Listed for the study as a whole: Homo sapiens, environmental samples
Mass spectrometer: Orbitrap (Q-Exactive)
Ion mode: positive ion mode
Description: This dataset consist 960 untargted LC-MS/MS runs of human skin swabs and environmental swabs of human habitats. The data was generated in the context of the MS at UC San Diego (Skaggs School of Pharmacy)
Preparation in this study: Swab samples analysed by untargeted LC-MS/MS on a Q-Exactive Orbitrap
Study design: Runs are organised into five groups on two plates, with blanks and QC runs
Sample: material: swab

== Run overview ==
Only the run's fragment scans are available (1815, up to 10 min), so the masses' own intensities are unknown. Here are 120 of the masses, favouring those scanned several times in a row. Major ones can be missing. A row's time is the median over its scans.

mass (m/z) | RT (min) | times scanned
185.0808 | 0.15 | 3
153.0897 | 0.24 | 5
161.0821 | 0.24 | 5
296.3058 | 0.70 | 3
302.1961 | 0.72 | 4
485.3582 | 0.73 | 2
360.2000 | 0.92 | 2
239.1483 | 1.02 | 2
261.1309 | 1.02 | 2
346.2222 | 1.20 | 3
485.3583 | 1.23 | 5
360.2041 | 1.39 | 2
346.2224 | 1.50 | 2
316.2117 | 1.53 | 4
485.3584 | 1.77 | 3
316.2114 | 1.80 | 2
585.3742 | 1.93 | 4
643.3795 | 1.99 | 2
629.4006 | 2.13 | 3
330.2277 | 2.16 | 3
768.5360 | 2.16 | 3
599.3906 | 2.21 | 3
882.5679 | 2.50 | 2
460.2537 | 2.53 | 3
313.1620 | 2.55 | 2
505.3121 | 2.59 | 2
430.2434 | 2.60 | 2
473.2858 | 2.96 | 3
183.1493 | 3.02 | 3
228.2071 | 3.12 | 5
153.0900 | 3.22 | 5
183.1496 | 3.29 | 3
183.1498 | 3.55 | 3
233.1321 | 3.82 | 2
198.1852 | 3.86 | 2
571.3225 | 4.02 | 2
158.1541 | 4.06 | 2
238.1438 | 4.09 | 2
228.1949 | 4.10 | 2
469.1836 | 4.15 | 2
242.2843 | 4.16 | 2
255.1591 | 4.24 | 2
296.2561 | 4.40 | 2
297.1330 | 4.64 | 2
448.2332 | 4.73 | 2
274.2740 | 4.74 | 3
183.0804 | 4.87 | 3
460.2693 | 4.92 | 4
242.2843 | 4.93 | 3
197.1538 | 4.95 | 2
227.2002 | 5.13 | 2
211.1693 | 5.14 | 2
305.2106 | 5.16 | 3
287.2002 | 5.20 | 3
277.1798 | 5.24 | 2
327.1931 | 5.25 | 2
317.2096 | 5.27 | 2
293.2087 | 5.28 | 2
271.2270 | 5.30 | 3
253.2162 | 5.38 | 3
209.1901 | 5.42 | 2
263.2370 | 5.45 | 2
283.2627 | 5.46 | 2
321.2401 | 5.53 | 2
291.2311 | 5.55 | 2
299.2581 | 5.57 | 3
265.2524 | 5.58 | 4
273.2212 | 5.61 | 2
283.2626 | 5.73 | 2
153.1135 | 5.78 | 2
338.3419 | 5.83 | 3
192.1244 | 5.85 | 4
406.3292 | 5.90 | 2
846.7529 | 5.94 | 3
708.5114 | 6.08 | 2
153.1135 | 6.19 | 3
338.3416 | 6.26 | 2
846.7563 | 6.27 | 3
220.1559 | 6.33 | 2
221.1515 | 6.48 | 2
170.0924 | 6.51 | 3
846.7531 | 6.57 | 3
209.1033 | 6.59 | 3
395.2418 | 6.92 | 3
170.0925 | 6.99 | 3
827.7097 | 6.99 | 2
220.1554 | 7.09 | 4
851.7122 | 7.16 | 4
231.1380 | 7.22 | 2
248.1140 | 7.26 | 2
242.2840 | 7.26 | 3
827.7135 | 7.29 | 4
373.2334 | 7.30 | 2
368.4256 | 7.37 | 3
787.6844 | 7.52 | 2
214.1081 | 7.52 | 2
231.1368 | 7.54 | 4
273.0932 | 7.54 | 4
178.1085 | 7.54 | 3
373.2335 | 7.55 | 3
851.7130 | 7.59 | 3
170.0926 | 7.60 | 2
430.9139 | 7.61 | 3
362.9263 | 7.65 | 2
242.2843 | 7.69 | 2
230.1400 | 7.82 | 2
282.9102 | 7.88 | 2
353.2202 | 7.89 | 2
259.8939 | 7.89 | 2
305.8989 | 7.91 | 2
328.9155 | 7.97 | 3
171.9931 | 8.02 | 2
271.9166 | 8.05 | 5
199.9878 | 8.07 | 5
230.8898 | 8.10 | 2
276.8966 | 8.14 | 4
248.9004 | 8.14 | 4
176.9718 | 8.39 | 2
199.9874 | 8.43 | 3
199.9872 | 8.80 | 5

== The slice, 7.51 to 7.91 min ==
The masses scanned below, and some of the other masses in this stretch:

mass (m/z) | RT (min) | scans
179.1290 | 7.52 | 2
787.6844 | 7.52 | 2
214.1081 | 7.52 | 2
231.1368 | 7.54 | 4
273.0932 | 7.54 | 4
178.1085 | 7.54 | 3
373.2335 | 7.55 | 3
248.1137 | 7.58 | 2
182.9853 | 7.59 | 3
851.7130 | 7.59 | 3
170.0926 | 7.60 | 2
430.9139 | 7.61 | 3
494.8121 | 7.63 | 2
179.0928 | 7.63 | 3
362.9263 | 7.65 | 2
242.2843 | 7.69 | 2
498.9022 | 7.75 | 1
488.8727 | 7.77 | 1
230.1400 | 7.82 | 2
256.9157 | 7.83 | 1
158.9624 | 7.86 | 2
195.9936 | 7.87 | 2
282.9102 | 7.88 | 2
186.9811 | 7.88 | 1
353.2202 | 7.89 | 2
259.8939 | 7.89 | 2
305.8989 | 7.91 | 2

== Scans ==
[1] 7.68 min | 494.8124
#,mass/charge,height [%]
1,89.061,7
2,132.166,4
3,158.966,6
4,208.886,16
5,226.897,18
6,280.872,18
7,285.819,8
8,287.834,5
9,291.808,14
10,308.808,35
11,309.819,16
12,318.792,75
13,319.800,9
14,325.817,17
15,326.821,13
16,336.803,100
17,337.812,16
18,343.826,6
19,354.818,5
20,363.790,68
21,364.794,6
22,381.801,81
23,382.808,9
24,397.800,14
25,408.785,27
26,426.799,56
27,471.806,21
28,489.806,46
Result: Reads as inorganic or metal-containing ion. (p = 0.80)

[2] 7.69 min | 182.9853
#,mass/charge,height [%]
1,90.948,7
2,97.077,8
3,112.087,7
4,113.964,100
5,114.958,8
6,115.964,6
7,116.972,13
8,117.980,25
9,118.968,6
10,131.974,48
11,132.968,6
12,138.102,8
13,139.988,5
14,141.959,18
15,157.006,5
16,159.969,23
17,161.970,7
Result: Reads as inorganic or metal-containing ion. (p = 0.80)

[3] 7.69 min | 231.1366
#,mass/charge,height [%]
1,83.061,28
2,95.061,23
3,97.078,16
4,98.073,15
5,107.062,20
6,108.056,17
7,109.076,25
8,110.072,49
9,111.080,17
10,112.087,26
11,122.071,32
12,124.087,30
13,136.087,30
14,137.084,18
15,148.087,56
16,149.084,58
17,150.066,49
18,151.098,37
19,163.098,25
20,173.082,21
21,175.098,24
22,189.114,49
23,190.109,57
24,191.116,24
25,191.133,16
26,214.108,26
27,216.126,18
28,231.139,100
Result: By mass alone: 124.087 C6H10N3+, 122.071 C6H8N3+, 112.087 C5H10N3+, 110.072 C5H8N3+, 109.076 C6H9N2+, 108.056 C5H6N3+, 95.061 C5H7N2+, 83.061 C4H7N2+. No formula scored well. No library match.

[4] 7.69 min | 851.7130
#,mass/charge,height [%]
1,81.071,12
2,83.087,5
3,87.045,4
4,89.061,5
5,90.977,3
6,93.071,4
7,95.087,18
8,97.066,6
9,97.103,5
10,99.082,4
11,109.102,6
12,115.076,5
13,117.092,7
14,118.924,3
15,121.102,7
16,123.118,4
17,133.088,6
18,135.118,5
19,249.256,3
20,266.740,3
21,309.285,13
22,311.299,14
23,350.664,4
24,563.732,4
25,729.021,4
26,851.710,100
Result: The ion is C53H96NaO6+. A better scan would help confirm this.

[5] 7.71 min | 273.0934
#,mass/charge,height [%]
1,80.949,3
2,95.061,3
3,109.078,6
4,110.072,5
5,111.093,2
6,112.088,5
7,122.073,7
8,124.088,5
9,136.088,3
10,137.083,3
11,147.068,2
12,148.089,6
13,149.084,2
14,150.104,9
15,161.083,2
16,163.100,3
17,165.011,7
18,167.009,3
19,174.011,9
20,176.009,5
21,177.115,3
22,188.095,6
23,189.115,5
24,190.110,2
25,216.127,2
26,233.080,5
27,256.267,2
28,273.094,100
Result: No formula scored well. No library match.

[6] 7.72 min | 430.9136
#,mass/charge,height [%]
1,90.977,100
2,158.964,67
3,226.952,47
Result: Reads as salt cluster ion. (p = 0.84)

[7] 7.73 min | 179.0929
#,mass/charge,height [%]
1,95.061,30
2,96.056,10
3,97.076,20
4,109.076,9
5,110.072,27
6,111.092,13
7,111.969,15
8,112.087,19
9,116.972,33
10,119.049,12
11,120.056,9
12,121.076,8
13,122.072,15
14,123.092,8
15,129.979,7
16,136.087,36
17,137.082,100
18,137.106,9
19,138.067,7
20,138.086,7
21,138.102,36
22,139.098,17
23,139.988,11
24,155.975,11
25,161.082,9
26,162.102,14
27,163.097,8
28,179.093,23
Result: Likely formula C8H10N4O ([M+H]+, ion C8H11N4O+). (p = 0.82).
Fragment ions: 95.061: C5H7N2+; 96.056: C4H6N3+; 97.076: C5H9N2+; 109.076: C6H9N2+; 110.072: C5H8N3+; 111.092: C6H11N2+; 112.087: C5H10N3+; 120.056: C6H6N3+; 121.076: C7H9N2+; 122.072: C6H8N3+; 123.092: C7H11N2+; 136.087: C7H10N3+; 137.082: C6H9N4+; 138.067: C6H8N3O+; 161.082: C8H9N4+; 179.093: C8H11N4O+ precursor

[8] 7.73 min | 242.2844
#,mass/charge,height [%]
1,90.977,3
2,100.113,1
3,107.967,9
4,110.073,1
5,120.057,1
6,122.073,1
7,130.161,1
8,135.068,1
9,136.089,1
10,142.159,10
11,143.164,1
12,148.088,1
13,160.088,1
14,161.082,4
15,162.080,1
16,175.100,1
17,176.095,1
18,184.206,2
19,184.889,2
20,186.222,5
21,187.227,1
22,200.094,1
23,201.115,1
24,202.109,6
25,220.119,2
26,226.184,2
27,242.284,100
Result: The ion is C16H36N+.

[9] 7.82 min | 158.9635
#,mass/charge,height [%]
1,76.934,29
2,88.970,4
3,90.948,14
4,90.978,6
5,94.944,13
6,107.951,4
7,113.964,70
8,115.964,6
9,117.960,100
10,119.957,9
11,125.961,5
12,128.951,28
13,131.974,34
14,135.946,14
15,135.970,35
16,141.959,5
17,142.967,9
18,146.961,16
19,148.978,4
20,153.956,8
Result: Reads as salt cluster ion. (p = 0.80)

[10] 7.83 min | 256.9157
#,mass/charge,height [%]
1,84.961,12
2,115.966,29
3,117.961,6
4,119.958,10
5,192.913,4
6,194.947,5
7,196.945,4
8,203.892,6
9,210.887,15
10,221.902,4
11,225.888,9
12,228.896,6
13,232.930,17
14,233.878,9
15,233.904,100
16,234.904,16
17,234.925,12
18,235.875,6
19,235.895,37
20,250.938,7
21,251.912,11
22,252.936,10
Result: Reads as inorganic or metal-containing ion. (p = 0.80)

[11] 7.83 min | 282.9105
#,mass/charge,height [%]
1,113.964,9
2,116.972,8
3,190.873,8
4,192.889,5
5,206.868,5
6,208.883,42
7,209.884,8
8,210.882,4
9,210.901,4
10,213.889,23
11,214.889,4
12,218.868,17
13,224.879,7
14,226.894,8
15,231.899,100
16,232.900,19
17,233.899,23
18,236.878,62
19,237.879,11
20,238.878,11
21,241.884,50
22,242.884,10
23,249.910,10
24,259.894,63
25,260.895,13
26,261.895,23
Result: Reads as inorganic or metal-containing ion. (p = 0.80)

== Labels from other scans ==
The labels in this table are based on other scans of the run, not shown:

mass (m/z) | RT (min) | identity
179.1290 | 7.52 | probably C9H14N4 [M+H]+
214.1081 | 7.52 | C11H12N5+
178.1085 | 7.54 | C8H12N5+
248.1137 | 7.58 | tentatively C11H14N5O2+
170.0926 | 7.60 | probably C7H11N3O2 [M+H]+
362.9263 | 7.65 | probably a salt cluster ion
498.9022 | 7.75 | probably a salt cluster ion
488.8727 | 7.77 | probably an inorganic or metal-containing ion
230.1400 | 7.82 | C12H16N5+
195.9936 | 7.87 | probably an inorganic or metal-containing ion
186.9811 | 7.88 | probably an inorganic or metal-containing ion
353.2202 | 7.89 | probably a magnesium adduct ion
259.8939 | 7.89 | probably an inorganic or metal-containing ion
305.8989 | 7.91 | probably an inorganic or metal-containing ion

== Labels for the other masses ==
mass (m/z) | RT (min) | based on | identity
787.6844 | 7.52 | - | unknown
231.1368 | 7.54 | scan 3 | unknown
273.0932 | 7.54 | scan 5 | unknown
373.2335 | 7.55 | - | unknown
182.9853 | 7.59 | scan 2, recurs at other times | probably an inorganic or metal-containing ion (perhaps background, or a peak's tail)
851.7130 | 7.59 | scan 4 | probably C53H96NaO6+
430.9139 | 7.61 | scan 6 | probably a salt cluster ion
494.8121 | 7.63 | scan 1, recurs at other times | probably an inorganic or metal-containing ion (perhaps background, or a peak's tail)
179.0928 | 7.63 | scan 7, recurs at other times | probably C8H10N4O [M+H]+ (perhaps background, or a peak's tail)
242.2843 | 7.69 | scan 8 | probably C16H36N+
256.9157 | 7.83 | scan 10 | probably an inorganic or metal-containing ion
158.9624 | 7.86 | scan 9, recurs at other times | probably a salt cluster ion (perhaps background, or a peak's tail)
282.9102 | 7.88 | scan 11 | probably an inorganic or metal-containing ion